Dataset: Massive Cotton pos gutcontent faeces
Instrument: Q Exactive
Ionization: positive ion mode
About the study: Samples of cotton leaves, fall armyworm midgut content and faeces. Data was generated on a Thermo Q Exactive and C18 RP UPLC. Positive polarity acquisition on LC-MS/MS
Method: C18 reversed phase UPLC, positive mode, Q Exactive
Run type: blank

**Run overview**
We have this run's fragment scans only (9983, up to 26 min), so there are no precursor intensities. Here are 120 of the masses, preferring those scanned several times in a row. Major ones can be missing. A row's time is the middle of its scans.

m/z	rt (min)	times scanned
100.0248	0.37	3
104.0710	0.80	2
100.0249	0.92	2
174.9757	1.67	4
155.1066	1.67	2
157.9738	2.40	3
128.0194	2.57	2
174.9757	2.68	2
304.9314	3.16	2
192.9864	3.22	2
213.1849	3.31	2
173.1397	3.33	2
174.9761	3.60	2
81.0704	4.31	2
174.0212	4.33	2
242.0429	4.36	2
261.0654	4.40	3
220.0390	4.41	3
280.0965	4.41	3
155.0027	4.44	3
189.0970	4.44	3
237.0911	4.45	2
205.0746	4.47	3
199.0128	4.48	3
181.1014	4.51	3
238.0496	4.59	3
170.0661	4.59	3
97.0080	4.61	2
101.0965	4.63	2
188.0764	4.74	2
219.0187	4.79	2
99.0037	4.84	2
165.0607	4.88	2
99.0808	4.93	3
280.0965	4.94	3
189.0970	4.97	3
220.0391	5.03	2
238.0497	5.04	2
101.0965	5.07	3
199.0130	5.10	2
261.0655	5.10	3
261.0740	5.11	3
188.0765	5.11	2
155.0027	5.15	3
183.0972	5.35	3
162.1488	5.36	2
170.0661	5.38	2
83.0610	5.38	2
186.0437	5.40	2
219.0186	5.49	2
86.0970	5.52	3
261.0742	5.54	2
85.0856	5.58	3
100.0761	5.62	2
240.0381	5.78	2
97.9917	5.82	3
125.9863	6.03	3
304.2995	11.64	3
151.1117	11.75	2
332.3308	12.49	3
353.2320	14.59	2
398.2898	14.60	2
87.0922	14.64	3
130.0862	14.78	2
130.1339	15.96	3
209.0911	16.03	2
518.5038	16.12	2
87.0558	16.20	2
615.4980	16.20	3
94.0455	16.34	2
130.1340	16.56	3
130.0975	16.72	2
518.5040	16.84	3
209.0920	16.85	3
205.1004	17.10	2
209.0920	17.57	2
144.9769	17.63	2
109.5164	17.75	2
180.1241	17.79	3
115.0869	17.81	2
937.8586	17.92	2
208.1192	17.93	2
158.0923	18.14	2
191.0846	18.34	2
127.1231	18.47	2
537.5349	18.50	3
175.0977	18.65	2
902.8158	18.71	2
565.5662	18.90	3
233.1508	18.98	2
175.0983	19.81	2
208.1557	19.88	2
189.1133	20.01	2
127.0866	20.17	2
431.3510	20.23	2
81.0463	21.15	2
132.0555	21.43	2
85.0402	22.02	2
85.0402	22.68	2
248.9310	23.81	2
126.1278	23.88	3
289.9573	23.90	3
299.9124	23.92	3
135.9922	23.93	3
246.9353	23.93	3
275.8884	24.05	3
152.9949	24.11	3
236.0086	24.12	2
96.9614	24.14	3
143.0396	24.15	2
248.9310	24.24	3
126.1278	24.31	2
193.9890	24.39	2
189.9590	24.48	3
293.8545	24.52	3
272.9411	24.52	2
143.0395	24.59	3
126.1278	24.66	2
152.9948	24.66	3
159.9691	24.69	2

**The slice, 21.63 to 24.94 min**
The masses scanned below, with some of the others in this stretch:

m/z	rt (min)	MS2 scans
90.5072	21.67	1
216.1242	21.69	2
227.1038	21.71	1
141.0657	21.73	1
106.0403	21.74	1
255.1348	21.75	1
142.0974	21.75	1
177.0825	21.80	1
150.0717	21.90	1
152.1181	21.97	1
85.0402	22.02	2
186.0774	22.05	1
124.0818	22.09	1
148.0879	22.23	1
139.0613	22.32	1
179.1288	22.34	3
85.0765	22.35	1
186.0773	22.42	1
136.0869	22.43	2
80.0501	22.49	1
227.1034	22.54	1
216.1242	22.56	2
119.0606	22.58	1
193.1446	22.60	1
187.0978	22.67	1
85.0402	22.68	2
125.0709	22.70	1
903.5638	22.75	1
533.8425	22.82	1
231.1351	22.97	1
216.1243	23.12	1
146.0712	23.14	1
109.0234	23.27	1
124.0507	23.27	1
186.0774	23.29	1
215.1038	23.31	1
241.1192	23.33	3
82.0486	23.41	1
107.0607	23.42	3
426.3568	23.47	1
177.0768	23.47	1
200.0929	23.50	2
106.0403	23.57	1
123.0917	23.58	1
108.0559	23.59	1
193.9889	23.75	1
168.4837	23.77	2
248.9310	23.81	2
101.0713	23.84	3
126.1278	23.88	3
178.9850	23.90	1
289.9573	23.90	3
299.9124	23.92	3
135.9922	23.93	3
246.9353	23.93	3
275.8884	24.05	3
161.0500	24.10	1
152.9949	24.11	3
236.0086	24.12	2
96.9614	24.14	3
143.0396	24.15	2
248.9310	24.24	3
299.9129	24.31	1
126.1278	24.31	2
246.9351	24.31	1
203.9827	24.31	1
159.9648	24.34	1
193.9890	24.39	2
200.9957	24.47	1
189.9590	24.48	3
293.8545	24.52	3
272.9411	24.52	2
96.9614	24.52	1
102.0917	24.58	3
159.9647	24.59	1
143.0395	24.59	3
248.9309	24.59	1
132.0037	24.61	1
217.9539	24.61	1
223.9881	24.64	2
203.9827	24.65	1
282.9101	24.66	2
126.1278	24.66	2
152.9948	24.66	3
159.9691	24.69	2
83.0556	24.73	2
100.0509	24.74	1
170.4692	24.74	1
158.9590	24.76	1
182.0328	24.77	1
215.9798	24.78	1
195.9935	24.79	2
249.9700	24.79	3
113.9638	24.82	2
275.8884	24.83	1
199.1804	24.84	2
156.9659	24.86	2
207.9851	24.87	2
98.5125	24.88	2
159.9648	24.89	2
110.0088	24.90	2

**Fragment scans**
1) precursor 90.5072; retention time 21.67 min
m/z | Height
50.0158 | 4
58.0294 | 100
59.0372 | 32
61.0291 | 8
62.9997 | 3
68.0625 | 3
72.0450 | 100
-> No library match. No formula scored well.

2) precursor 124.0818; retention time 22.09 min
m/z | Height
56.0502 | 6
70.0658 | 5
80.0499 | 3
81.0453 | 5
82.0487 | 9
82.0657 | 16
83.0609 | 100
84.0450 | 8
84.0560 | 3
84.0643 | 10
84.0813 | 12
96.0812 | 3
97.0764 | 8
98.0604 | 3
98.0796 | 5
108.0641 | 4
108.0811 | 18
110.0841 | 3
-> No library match. No formula scored well.

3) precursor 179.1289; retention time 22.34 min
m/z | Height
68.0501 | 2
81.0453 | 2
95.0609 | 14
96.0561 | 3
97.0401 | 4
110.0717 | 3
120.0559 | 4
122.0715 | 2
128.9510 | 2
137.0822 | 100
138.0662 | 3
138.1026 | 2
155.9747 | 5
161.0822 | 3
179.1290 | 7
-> Ion formula C9H15N4+; adduct and structure open.
Annotated peaks: 95.0609 C5H7N2+ loss of C4H8N2 | 137.0822 C6H9N4+ loss of C3H6 | 179.1290 precursor

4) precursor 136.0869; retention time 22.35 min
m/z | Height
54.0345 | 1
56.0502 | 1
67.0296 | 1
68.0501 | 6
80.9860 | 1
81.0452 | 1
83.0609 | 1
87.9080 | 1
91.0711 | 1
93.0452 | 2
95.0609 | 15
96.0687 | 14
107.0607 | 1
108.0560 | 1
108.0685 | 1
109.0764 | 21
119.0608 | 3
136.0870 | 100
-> Ion formula C7H10N3+; adduct and structure open.
Annotated peaks: 54.0345 C3H4N+ loss of C4H6N2 | 56.0502 C3H6N+ loss of C4H4N2 | 68.0501 C4H6N+ loss of C3H4N2 | 81.0452 C4H5N2+ loss of C3H5N | 83.0609 C4H7N2+ loss of C3H3N | 93.0452 C5H5N2+ loss of C2H5N | 95.0609 C5H7N2+ loss of C2H3N | 107.0607 C6H7N2+ loss of CH3N | 108.0560 C5H6N3+ loss of C2H4 | 109.0764 C6H9N2+ loss of HCN | 119.0608 C7H7N2+ loss of NH3 | 136.0870 precursor

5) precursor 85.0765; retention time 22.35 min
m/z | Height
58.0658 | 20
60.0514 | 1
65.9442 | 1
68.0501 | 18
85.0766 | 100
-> Ion formula C4H9N2+; adduct and structure open.
Annotated peaks: 58.0658 C3H8N+ loss of HCN | 68.0501 C4H6N+ loss of NH3 | 85.0766 precursor

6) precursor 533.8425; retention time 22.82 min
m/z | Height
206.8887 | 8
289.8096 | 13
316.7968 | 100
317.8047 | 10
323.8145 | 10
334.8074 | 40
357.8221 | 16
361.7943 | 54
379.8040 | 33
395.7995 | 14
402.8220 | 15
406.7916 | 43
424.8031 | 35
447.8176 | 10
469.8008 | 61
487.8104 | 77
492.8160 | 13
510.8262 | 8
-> Reads as inorganic or metal-containing ion.

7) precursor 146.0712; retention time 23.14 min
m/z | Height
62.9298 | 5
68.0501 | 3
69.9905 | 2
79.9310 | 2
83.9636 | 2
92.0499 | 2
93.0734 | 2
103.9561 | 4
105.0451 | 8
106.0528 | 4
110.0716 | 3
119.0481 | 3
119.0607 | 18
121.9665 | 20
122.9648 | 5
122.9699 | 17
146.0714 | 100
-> Ion formula C8H8N3+; adduct and structure open.

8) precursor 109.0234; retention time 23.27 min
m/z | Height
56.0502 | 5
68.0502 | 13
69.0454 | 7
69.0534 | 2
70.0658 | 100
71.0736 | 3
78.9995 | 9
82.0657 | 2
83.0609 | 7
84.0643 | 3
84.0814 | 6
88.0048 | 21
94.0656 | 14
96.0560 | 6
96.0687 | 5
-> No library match. No formula scored well.

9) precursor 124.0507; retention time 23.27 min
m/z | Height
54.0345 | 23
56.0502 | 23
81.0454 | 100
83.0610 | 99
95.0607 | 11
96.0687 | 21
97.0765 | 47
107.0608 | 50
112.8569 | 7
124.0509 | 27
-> Tentative composition C5H6N3O+. This ion alone may not settle the call.

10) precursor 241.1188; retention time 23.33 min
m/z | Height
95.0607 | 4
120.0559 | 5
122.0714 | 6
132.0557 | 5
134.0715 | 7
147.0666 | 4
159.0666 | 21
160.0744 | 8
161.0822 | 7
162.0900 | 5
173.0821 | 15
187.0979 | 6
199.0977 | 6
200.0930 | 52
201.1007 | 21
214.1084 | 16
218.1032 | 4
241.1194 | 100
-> Tentative composition C12H13N6+. This ion alone may not settle the call.
Annotated peaks: 95.0607 C5H7N2+ | 120.0559 C6H6N3+ | 122.0714 C6H8N3+ | 132.0557 C7H6N3+ | 134.0715 C7H8N3+ | 147.0666 C7H7N4+ loss of C5H6N2 | 159.0666 C8H7N4+ loss of C4H6N2 | 160.0744 C8H8N4+• | 161.0822 C8H9N4+ loss of C4H4N2 | 173.0821 C9H9N4+ loss of C3H4N2 | 187.0979 C10H11N4+ loss of C2H2N2 | 199.0977 C11H11N4+ loss of CH2N2 | 200.0930 C10H10N5+ loss of C2H3N | 201.1007 C10H11N5+• | 241.1194 precursor

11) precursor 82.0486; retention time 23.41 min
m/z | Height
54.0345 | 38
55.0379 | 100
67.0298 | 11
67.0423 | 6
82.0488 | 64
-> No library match. No formula scored well. Neutral losses: HCN to 55.0379.

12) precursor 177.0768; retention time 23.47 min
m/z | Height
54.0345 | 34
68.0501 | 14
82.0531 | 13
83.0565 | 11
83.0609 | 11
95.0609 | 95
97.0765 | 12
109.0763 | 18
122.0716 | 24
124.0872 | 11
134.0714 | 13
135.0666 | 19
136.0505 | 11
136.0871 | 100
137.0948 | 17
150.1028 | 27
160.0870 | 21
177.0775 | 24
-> Ion formula C8H9N4O+; adduct and structure open.
Annotated peaks: 54.0345 C3H4N+ | 68.0501 C4H6N+ | 83.0609 C4H7N2+ loss of C4H2N2O | 95.0609 C5H7N2+ loss of C3H2N2O | 109.0763 C6H9N2+ loss of C2N2O | 122.0716 C6H8N3+ loss of C2HNO | 134.0714 C7H8N3+ loss of HNCO | 135.0666 C6H7N4+ loss of C2H2O | 136.0505 C6H6N3O+ loss of C2H3N | 177.0775 precursor

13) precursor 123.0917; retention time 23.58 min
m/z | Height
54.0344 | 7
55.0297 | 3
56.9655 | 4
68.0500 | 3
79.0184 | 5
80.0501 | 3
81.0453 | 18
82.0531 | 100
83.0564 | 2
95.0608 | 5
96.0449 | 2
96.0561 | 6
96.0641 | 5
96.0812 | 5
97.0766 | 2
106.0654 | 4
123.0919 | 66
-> Ion C7H11N2+, likely [M+H]+ of C7H10N2; structure open.
Annotated peaks: 54.0344 C3H4N+ loss of C4H7N | 81.0453 C4H5N2+ loss of C3H6 | 95.0608 C5H7N2+ loss of C2H4 | 96.0812 C6H10N+ loss of HCN | 106.0654 C7H8N+ loss of NH3 | 123.0919 precursor
Candidates for C7H10N2 [M+H]+, with the chance of each: N-prop-2-enyl-1H-pyrrol-2-amine, C=CCNc1ccc[nH]1 (26%) | N-prop-2-enyl-1H-pyrrol-3-amine, C=CCNc1cc[nH]c1 (11%) | N-prop-2-enylpyrrol-1-amine, C=CCNn1cccc1 (4%) | other (59%)

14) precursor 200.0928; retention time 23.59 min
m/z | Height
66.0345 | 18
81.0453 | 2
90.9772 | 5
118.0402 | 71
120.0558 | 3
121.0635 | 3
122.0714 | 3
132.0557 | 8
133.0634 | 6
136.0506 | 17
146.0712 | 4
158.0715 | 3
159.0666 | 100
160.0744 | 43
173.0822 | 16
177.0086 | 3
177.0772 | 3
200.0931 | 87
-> Ion formula C10H10N5+; adduct and structure open.
Annotated peaks: 66.0345 C4H4N+ | 118.0402 C6H4N3+ loss of C4H6N2 | 132.0557 C7H6N3+ loss of C3H4N2 | 146.0712 C8H8N3+ loss of C2H2N2 | 159.0666 C8H7N4+ loss of C2H3N | 160.0744 C8H8N4+• | 173.0822 C9H9N4+ loss of HCN | 200.0931 precursor

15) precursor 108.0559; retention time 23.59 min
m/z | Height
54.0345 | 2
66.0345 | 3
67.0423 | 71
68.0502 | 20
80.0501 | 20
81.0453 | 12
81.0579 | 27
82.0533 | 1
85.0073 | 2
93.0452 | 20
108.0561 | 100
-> Ion C5H6N3+, likely [M+H]+ of C5H5N3; structure open.
Annotated peaks: 68.0502 C4H6N+ loss of CN2 | 81.0453 C4H5N2+ loss of HCN | 108.0561 precursor

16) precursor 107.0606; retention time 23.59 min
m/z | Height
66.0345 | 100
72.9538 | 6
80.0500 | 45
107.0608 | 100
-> Ion formula C6H7N2+; adduct and structure open.
Annotated peaks: 66.0345 C4H4N+ loss of C2H3N | 80.0500 C5H6N+ loss of HCN | 107.0608 precursor

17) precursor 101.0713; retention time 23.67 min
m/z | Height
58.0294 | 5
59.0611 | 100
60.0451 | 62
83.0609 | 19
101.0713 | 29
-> Ion formula C4H9N2O+; adduct and structure open.
Annotated peaks: 58.0294 C2H4NO+ loss of C2H5N | 59.0611 C2H7N2+ loss of C2H2O | 60.0451 C2H6NO+ loss of C2H3N | 83.0609 C4H7N2+ loss of H2O | 101.0713 precursor

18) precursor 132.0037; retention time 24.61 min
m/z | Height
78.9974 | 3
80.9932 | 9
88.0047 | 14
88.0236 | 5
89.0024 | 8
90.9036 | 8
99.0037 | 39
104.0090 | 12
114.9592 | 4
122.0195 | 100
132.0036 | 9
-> Probably not a sample metabolite as such: magnesium adduct ion, MgC4H5O2Na+.

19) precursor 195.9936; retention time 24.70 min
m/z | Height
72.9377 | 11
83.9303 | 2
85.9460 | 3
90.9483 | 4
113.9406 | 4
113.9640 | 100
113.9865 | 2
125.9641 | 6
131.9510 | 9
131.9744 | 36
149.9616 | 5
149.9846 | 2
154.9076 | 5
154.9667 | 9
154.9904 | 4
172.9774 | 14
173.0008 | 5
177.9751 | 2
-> Reads as inorganic or metal-containing ion.

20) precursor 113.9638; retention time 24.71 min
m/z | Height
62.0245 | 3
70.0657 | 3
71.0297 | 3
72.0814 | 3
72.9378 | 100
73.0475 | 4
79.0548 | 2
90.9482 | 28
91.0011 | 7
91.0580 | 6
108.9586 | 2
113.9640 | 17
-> Probably not a sample metabolite as such: iron adduct ion, FeC2H4NO+.

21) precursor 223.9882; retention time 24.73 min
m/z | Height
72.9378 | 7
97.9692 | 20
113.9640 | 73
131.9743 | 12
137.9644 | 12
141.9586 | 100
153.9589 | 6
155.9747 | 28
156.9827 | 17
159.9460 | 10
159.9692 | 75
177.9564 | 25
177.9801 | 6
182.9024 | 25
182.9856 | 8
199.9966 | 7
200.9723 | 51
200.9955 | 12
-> Reads as inorganic or metal-containing ion.

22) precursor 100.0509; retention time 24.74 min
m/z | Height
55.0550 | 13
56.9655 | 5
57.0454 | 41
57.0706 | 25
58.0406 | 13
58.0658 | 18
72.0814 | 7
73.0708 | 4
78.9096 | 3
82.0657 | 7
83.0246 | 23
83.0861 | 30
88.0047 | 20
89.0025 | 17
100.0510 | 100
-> Tentative composition C3H6N3O+. The call may need more than this one scan.

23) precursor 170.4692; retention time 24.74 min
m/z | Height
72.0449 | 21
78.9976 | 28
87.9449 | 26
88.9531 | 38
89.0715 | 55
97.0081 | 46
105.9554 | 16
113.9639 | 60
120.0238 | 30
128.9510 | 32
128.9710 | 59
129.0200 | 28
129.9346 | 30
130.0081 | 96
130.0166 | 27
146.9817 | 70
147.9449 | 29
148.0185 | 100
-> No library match. No formula scored well.

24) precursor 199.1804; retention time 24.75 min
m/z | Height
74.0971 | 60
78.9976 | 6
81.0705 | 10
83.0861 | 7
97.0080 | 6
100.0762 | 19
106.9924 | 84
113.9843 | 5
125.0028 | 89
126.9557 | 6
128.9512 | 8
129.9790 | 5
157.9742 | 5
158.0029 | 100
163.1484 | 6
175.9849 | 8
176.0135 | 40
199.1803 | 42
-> Ion C11H23N2O+, likely [M+H]+ of C11H22N2O; structure open. Much of the strong signal is not assigned to this ion.

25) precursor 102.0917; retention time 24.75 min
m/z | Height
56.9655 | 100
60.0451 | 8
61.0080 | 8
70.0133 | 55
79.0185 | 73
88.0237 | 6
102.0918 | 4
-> Tentative composition C5H12NO+. May be an in-source fragment. Much of the strong signal is not assigned to this ion.

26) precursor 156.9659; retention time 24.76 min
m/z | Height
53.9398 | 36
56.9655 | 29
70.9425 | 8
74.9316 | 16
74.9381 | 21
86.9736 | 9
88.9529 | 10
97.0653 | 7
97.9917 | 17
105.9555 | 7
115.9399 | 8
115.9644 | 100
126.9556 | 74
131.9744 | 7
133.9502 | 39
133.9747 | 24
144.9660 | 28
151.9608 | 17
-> Reads as inorganic or metal-containing ion.

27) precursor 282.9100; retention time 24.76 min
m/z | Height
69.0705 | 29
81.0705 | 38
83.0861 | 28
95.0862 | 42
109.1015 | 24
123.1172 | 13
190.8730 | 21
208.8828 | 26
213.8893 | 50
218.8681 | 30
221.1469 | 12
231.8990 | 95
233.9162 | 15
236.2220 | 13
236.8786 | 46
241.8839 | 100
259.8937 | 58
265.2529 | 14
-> Reads as inorganic or metal-containing ion.

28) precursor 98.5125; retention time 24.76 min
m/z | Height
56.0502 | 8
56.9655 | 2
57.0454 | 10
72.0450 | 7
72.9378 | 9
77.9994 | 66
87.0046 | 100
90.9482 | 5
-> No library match. No formula scored well.

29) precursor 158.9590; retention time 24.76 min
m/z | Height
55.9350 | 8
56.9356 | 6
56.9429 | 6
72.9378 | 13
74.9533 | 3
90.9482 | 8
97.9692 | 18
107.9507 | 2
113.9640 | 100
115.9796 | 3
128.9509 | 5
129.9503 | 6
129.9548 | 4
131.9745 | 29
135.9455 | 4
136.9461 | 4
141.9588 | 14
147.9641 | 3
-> Reads as inorganic or metal-containing ion.

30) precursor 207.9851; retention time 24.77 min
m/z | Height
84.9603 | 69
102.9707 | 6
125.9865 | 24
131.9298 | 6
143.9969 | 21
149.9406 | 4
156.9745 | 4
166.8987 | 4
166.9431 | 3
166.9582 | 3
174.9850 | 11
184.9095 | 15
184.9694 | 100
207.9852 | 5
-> Reads as inorganic or metal-containing ion.

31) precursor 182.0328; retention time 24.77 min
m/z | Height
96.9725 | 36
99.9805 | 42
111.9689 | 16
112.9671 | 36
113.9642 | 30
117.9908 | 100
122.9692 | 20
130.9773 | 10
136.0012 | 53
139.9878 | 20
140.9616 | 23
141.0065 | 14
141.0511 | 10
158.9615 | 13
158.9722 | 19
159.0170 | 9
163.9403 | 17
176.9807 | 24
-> Reads as inorganic or metal-containing ion.

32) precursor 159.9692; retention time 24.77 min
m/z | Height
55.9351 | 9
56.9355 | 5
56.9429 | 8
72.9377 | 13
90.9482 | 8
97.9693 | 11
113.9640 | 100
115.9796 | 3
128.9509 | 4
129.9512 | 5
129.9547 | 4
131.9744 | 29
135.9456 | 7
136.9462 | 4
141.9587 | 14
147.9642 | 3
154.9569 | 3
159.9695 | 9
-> Reads as inorganic or metal-containing ion.

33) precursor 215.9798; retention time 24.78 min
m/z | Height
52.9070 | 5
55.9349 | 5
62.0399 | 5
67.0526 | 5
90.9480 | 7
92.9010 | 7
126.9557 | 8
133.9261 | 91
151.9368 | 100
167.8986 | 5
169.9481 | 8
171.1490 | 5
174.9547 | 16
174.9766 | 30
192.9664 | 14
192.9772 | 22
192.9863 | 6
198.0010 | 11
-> Reads as inorganic or metal-containing ion.

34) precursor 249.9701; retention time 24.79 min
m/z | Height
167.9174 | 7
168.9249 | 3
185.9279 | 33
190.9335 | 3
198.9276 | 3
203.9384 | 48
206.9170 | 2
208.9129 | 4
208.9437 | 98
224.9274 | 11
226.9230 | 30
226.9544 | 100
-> Reads as inorganic or metal-containing ion.

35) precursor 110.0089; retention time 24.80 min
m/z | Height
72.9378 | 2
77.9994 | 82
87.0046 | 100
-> Probably not a sample metabolite as such: magnesium adduct ion, MgC3H4NO2+.

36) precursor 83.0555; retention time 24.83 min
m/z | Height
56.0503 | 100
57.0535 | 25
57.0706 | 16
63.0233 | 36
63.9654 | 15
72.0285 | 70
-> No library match. No formula scored well.

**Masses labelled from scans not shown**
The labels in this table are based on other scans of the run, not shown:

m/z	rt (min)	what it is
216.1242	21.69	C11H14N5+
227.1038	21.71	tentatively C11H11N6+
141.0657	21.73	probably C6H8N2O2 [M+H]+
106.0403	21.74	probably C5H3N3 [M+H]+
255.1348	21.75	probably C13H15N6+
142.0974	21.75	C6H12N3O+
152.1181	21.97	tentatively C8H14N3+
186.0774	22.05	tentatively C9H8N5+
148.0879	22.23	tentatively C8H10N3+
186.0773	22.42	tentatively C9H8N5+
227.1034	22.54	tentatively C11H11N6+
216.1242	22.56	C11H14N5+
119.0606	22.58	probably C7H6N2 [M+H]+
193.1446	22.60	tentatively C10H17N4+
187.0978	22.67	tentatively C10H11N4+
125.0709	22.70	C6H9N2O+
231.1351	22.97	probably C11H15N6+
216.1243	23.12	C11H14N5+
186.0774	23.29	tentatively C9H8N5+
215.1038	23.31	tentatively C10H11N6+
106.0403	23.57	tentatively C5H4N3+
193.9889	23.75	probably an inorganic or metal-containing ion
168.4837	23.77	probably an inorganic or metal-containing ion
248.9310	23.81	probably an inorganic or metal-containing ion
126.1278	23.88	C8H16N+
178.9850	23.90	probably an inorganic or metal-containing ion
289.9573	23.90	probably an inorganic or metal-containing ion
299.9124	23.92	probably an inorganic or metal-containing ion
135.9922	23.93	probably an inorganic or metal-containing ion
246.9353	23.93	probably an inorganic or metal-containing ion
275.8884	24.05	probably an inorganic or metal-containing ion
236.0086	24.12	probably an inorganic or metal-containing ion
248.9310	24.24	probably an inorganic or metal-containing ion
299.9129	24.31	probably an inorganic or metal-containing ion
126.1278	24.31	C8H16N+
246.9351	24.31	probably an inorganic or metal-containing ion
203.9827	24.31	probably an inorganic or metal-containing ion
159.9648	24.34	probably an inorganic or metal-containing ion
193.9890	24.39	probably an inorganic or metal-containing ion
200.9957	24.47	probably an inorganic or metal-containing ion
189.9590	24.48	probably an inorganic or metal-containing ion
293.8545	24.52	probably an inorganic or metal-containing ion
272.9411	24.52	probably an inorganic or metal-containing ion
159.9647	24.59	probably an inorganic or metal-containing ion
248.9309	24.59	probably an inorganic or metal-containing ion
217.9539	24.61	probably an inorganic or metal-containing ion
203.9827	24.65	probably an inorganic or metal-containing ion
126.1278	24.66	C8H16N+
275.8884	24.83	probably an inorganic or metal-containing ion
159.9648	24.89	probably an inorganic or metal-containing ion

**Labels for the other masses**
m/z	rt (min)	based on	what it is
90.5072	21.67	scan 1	unknown
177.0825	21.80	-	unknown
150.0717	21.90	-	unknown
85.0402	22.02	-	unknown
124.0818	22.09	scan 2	unknown
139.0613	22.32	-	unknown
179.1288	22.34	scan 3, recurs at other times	C9H15N4+ (perhaps background, or a peak's tail)
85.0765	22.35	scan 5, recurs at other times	C4H9N2+ (perhaps background, or a peak's tail)
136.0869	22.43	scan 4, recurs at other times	C7H10N3+ (perhaps background, or a peak's tail)
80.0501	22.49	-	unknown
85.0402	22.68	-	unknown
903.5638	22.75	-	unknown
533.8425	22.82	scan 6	probably an inorganic or metal-containing ion
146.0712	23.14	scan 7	probably C8H8N3+
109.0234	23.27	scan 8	unknown
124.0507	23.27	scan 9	tentatively C5H6N3O+
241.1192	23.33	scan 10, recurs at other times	tentatively C12H13N6+ (perhaps background, or a peak's tail)
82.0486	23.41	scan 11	unknown
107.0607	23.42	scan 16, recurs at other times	C6H7N2+ (perhaps background, or a peak's tail)
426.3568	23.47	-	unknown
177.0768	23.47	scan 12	C8H9N4O+
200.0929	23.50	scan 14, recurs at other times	C10H10N5+ (perhaps background, or a peak's tail)
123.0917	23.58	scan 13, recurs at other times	probably C7H10N2 [M+H]+ (perhaps background, or a peak's tail)
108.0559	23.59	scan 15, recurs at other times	probably C5H5N3 [M+H]+ (perhaps background, or a peak's tail)
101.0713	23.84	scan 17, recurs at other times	C4H9N2O+ (perhaps background, or a peak's tail)
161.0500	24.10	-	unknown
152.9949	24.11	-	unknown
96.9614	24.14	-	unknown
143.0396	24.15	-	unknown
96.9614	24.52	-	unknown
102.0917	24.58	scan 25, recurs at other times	tentatively C5H12NO+ (the spectrum may be mixed) (perhaps background, or a peak's tail)
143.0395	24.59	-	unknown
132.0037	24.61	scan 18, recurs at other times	probably a magnesium adduct ion (perhaps background, or a peak's tail)
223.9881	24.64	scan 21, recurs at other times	probably an inorganic or metal-containing ion (perhaps background, or a peak's tail)
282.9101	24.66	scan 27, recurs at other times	probably an inorganic or metal-containing ion (perhaps background, or a peak's tail)
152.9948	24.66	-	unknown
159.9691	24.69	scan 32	probably an inorganic or metal-containing ion
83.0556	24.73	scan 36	unknown
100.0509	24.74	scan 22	tentatively C3H6N3O+
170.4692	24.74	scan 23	unknown
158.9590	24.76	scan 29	probably an inorganic or metal-containing ion
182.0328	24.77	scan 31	probably an inorganic or metal-containing ion
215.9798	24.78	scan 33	probably an inorganic or metal-containing ion
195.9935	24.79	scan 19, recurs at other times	probably an inorganic or metal-containing ion (perhaps background, or a peak's tail)
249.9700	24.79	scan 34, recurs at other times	probably an inorganic or metal-containing ion (perhaps background, or a peak's tail)
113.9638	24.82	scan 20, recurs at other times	probably an iron adduct ion (perhaps background, or a peak's tail)
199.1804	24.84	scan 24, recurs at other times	probably C11H22N2O [M+H]+ (the spectrum may be mixed) (perhaps background, or a peak's tail)
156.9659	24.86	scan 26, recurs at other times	probably an inorganic or metal-containing ion (perhaps background, or a peak's tail)
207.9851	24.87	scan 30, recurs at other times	probably an inorganic or metal-containing ion (perhaps background, or a peak's tail)
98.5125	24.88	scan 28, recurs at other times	unknown (perhaps background, or a peak's tail)
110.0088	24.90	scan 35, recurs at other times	probably a magnesium adduct ion (perhaps background, or a peak's tail)